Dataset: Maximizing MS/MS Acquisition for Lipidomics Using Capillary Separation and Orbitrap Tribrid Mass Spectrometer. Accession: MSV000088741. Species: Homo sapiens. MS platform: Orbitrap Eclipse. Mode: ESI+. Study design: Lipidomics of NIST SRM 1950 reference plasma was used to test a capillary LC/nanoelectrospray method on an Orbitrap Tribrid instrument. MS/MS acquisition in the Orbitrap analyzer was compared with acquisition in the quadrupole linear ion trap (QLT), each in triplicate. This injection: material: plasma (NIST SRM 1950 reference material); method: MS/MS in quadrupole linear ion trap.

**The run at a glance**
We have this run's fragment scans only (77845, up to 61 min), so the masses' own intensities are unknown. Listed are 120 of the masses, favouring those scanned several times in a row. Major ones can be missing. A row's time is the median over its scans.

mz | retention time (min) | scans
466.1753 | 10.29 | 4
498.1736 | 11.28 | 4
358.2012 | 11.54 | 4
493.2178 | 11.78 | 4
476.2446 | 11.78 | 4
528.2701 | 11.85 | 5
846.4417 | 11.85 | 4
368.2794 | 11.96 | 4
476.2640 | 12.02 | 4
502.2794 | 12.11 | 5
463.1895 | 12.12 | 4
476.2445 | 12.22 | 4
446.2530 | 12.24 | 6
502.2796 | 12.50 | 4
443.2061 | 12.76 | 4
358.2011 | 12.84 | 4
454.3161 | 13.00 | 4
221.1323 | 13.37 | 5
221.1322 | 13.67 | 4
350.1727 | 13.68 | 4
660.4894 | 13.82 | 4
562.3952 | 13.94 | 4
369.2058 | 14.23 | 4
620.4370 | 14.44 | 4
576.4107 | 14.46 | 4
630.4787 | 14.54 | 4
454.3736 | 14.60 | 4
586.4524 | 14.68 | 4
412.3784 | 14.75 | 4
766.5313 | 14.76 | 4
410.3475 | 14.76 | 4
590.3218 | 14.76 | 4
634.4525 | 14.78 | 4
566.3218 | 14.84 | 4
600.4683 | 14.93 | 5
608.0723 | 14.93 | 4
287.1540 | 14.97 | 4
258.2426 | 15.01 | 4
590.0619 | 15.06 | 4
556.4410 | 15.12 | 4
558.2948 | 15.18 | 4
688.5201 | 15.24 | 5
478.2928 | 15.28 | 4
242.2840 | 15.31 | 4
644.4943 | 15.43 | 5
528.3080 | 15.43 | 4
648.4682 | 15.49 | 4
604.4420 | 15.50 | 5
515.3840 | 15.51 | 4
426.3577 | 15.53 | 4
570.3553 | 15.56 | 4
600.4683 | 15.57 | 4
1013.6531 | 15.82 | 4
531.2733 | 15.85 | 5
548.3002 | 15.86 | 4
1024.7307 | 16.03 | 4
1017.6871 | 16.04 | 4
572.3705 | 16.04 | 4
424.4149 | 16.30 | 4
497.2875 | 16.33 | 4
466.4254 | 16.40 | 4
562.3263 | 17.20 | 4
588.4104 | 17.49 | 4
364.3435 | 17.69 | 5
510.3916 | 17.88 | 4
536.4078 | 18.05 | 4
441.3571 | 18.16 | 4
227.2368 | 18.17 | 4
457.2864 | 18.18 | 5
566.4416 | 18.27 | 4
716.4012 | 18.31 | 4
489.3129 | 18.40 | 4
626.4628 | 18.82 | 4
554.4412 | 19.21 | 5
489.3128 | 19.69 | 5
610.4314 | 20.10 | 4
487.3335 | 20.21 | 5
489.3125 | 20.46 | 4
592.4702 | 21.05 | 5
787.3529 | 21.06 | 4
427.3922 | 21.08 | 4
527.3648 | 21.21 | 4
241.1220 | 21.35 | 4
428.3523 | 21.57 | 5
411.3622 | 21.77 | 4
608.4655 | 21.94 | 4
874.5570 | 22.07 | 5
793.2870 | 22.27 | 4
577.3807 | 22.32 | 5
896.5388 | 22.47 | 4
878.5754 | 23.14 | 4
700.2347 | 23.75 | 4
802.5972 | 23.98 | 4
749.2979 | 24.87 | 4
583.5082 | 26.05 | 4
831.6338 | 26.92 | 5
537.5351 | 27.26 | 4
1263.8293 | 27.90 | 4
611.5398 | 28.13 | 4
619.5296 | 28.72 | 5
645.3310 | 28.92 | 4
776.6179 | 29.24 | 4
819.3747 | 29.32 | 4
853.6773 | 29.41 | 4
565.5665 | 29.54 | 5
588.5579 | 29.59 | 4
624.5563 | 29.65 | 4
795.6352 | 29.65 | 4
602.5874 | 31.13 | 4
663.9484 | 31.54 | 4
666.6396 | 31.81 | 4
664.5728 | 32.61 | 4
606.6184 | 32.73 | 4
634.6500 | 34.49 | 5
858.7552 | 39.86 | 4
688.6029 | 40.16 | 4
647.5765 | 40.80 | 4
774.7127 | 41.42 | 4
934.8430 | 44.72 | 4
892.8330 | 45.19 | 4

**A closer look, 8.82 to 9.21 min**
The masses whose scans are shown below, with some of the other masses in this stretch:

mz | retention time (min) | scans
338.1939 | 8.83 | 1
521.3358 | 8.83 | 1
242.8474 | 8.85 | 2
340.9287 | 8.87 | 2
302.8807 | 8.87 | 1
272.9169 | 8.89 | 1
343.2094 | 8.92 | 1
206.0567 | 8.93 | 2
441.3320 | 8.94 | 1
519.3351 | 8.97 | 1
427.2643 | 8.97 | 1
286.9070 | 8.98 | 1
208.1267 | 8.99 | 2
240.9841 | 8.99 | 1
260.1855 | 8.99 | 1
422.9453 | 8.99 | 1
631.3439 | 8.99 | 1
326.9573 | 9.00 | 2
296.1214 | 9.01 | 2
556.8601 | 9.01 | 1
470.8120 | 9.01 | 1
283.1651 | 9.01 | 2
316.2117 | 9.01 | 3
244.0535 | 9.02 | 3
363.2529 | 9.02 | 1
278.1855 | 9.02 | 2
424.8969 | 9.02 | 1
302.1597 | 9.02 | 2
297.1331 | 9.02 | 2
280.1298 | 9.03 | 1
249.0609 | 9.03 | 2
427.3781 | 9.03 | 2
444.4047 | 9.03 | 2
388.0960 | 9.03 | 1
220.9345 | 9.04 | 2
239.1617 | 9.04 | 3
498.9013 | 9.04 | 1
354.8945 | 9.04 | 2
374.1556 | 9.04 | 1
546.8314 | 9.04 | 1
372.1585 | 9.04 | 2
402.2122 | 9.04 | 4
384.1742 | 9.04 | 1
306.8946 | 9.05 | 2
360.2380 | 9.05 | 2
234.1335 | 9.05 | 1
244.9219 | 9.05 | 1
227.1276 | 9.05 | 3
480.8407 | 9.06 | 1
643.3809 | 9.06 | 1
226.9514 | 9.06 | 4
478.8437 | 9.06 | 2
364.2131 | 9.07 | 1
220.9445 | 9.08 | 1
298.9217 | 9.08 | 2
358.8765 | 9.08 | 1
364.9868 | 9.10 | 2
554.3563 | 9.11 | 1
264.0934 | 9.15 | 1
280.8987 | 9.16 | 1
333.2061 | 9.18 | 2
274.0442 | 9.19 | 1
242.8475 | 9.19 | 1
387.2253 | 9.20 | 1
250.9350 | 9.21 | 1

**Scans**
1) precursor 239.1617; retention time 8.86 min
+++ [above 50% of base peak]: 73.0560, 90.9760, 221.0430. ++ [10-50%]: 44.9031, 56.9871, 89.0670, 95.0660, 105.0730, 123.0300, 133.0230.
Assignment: Not annotated.

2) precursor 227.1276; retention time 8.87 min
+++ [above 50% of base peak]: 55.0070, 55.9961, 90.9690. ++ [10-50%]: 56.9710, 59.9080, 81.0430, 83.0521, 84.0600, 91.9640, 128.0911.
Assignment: The ion is C12H19O4+. A better scan would help confirm this. Some main peaks are unassigned, so the spectrum may be mixed.

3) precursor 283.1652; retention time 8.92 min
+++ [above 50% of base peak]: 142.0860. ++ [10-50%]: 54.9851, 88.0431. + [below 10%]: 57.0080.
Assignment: Best ion formula, uncertain: C14H23N2O4+. Confidence 0.65.
Fragment ions: 142.0860 = C7H12NO2+

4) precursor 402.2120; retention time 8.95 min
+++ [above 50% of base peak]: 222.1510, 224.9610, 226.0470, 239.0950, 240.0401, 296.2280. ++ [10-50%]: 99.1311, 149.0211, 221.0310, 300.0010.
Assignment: Best ion formula, uncertain: C19H32NO8+. Some main peaks are unassigned, so the spectrum may be mixed.

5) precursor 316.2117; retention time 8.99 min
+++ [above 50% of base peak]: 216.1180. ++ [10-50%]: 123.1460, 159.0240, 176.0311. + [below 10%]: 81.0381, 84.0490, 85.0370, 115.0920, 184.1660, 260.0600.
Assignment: The ion is C16H30NO5+. A better scan would help confirm this. Some main peaks are unassigned, so the spectrum may be mixed.

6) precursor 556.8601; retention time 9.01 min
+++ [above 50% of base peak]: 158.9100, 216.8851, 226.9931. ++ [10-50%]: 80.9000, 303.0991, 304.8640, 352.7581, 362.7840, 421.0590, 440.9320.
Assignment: Likely inorganic or metal-containing ion. Confidence 0.65.

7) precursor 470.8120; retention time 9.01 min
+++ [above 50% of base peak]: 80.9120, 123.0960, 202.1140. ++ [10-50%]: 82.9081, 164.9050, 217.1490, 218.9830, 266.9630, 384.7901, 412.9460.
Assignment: Likely inorganic or metal-containing ion. Confidence 0.65.

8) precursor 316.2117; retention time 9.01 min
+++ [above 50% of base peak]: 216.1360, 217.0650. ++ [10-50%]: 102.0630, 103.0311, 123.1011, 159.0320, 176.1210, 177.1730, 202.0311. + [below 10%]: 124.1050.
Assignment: The ion is C16H30NO5+. A better scan would help confirm this. Some main peaks are unassigned, so the spectrum may be mixed.

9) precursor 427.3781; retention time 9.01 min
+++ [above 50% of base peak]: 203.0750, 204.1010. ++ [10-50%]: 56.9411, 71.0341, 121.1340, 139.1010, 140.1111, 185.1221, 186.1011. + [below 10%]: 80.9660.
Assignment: The ion is C26H51O4+. A better scan would help confirm this. Some main peaks are unassigned, so the spectrum may be mixed.

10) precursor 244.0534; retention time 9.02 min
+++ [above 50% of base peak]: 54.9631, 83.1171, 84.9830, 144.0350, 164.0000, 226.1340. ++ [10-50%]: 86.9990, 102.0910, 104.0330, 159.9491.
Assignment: Unassigned.

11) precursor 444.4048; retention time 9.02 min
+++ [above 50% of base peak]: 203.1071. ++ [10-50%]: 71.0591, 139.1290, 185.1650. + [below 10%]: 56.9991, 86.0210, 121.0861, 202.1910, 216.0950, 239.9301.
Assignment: Best ion formula, uncertain: C26H54NO4+.

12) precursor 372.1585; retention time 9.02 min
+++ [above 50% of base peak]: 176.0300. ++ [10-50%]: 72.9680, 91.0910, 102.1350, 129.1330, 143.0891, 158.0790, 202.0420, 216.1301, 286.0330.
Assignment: The ion is C19H23ClN5O+. A better scan would help confirm this. Some main peaks are unassigned, so the spectrum may be mixed.

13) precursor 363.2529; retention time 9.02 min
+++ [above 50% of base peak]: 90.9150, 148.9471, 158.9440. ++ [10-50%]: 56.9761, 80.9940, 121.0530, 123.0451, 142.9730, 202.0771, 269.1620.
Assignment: Best ion formula, uncertain: C22H35O4+. Some main peaks are unassigned, so the spectrum may be mixed.

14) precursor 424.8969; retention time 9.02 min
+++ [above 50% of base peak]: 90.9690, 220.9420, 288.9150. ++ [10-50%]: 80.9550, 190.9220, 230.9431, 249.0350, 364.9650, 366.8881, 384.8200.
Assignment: Likely inorganic or metal-containing ion. Confidence 0.65.

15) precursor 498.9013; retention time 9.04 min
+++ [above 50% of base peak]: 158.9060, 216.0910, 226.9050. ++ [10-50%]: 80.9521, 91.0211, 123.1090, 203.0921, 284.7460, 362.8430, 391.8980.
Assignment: Likely salt cluster ion. A better scan would help confirm this. Confidence 0.94.

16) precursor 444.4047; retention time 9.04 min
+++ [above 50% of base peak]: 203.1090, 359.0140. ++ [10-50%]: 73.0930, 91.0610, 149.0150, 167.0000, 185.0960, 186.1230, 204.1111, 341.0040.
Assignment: Best ion formula, uncertain: C26H54NO4+. Some main peaks are unassigned, so the spectrum may be mixed.

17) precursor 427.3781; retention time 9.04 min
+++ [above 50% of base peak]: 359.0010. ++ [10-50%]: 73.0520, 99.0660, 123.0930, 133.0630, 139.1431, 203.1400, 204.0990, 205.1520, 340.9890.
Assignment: The ion is C26H51O4+. A better scan would help confirm this. Some main peaks are unassigned, so the spectrum may be mixed.

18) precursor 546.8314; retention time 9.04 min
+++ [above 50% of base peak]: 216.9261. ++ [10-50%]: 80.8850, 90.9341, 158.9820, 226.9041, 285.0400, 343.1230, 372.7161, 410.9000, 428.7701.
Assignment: Likely inorganic or metal-containing ion. Confidence 0.65.

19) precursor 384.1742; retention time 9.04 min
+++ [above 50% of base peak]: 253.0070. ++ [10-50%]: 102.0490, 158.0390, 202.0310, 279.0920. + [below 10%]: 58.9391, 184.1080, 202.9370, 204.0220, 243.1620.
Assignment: Best ion formula, uncertain: C21H26N3O2S+. A better scan would help confirm this.

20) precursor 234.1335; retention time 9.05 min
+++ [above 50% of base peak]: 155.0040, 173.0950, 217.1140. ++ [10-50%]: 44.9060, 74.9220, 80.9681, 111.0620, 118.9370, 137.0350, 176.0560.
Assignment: Best ion formula, uncertain: C10H20NO5+. Some main peaks are unassigned, so the spectrum may be mixed.

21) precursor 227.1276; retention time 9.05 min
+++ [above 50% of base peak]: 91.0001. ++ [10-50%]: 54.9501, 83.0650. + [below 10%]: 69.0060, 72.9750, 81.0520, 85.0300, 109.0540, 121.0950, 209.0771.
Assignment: The ion is C12H19O4+. A better scan would help confirm this. Some main peaks are unassigned, so the spectrum may be mixed.

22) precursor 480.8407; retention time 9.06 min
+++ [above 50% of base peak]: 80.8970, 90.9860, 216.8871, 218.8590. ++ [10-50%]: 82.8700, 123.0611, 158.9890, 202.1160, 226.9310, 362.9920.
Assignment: Likely inorganic or metal-containing ion. Confidence 0.65.

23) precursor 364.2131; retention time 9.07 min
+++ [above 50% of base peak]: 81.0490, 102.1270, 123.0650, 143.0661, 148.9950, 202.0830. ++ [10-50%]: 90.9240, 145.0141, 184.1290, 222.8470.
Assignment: No confident match or formula.

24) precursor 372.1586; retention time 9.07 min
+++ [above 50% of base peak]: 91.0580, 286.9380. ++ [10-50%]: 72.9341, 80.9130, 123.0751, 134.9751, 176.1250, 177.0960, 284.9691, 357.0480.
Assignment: The ion is C19H23ClN5O+. A better scan would help confirm this. Some main peaks are unassigned, so the spectrum may be mixed.

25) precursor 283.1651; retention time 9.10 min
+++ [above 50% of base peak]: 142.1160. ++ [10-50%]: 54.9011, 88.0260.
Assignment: Best ion formula, uncertain: C14H23N2O4+. A better scan would help confirm this. Some main peaks are unassigned, so the spectrum may be mixed.

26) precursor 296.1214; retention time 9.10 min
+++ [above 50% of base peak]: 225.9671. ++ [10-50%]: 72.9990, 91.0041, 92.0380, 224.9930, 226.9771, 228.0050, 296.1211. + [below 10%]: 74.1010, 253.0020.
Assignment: Best ion formula, uncertain: C17H18N3S+. A better scan would help confirm this. Some main peaks are unassigned, so the spectrum may be mixed.

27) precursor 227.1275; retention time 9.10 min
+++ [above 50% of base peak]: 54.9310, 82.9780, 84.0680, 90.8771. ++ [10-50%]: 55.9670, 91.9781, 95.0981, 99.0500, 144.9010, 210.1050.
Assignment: The ion is C12H19O4+. A better scan would help confirm this. Some main peaks are unassigned, so the spectrum may be mixed.

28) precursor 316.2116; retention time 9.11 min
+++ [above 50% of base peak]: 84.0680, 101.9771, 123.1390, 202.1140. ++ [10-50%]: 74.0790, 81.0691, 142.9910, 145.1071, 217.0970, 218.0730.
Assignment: Best ion formula, uncertain: C16H30NO5+. Some main peaks are unassigned, so the spectrum may be mixed.

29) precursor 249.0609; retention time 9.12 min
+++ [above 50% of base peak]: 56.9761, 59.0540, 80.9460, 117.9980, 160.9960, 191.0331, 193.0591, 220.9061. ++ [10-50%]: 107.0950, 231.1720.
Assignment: Not annotated.

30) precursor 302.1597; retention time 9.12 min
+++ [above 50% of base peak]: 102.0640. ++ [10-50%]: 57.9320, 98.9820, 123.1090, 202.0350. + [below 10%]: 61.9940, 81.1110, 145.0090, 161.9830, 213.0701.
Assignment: Best ion formula, uncertain: C14H24NO6+. A better scan would help confirm this. Some main peaks are unassigned, so the spectrum may be mixed.

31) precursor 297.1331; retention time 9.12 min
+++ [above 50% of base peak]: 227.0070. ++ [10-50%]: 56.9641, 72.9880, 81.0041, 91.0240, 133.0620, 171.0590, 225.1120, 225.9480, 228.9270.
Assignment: Not annotated.

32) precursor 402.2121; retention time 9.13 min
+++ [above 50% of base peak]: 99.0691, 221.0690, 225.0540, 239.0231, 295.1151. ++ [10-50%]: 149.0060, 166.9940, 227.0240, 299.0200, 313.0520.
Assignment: Likely siloxane background ion. A better scan would help confirm this. Confidence 0.93.

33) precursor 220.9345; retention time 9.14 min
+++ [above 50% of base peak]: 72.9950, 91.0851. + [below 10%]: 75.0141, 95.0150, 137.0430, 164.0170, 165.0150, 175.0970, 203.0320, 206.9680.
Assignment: Likely siloxane background ion. A better scan would help confirm this. Confidence 0.93.

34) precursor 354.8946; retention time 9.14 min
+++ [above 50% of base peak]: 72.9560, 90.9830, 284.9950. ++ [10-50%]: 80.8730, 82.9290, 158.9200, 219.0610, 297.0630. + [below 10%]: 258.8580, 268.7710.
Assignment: Likely inorganic or metal-containing ion. Confidence 0.65.

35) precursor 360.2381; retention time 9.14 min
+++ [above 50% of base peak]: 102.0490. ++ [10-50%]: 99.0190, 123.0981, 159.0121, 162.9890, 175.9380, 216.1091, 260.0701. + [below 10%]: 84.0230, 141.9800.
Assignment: Best ion formula, uncertain: C18H34NO6+. A better scan would help confirm this. Some main peaks are unassigned, so the spectrum may be mixed.

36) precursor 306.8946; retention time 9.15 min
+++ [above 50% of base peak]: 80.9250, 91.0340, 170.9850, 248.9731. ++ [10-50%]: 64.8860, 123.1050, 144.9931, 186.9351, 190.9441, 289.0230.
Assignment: Unknown.

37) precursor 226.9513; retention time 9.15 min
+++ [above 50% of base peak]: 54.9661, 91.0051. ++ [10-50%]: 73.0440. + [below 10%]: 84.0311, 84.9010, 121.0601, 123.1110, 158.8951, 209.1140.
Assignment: Likely salt cluster ion. A better scan would help confirm this. Confidence 0.78.

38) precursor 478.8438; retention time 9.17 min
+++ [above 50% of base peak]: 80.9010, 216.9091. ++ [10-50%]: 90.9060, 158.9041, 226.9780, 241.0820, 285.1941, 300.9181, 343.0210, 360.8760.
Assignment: Likely inorganic or metal-containing ion. A better scan would help confirm this. Confidence 0.77.

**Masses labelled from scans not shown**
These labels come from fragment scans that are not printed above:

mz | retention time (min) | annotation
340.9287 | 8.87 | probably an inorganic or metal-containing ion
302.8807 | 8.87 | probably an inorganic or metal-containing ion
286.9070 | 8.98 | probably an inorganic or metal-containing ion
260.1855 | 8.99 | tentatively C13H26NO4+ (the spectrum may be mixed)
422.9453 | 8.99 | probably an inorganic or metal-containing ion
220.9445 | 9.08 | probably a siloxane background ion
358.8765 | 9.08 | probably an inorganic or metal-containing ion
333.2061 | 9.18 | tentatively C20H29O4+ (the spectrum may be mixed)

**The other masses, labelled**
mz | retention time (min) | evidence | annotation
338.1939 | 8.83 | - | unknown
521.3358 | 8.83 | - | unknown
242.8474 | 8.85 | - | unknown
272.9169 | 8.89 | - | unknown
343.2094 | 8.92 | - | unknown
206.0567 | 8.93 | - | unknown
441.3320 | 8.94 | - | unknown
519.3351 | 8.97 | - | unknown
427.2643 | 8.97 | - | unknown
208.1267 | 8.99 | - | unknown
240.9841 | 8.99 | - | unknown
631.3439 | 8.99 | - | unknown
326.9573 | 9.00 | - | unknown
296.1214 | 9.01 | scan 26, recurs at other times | tentatively C17H18N3S+ (the spectrum may be mixed) (perhaps background, or a peak's tail)
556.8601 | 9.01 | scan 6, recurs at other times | probably an inorganic or metal-containing ion (perhaps background, or a peak's tail)
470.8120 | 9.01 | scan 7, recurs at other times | probably an inorganic or metal-containing ion (perhaps background, or a peak's tail)
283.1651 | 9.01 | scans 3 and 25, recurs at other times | tentatively C14H23N2O4+ (perhaps background, or a peak's tail)
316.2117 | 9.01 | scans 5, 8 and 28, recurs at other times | probably C16H30NO5+ (the spectrum may be mixed) (perhaps background, or a peak's tail)
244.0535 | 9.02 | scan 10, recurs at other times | unknown (perhaps background, or a peak's tail)
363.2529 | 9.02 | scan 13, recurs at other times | tentatively C22H35O4+ (the spectrum may be mixed) (perhaps background, or a peak's tail)
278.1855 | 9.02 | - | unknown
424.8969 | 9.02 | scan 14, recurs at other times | probably an inorganic or metal-containing ion (perhaps background, or a peak's tail)
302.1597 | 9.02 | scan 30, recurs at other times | tentatively C14H24NO6+ (the spectrum may be mixed) (perhaps background, or a peak's tail)
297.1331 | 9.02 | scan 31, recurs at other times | unknown (perhaps background, or a peak's tail)
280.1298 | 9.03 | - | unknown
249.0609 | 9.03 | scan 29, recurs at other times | unknown (perhaps background, or a peak's tail)
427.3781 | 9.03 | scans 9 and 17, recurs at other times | probably C26H51O4+ (the spectrum may be mixed) (perhaps background, or a peak's tail)
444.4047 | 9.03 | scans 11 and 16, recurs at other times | tentatively C26H54NO4+ (perhaps background, or a peak's tail)
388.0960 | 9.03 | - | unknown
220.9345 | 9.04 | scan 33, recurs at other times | probably a siloxane background ion (perhaps background, or a peak's tail)
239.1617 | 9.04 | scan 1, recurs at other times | unknown (perhaps background, or a peak's tail)
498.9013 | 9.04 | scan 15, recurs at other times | probably a salt cluster ion (perhaps background, or a peak's tail)
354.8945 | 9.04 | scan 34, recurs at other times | probably an inorganic or metal-containing ion (perhaps background, or a peak's tail)
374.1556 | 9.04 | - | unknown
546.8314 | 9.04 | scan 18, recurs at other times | probably an inorganic or metal-containing ion (perhaps background, or a peak's tail)
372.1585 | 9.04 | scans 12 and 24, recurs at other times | probably C19H23ClN5O+ (the spectrum may be mixed) (perhaps background, or a peak's tail)
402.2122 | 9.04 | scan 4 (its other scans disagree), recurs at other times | tentatively C19H32NO8+ (the spectrum may be mixed) (perhaps background, or a peak's tail)
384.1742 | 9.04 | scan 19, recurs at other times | tentatively C21H26N3O2S+ (perhaps background, or a peak's tail)
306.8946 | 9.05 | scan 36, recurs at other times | unknown (perhaps background, or a peak's tail)
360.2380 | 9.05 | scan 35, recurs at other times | tentatively C18H34NO6+ (the spectrum may be mixed) (perhaps background, or a peak's tail)
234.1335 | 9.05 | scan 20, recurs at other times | tentatively C10H20NO5+ (the spectrum may be mixed) (perhaps background, or a peak's tail)
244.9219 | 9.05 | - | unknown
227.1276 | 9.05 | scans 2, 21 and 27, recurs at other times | probably C12H19O4+ (the spectrum may be mixed) (perhaps background, or a peak's tail)
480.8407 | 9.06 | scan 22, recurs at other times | probably an inorganic or metal-containing ion (perhaps background, or a peak's tail)
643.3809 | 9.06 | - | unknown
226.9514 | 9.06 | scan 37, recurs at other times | probably a salt cluster ion (perhaps background, or a peak's tail)
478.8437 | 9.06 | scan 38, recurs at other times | probably an inorganic or metal-containing ion (perhaps background, or a peak's tail)
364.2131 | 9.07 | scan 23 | unknown
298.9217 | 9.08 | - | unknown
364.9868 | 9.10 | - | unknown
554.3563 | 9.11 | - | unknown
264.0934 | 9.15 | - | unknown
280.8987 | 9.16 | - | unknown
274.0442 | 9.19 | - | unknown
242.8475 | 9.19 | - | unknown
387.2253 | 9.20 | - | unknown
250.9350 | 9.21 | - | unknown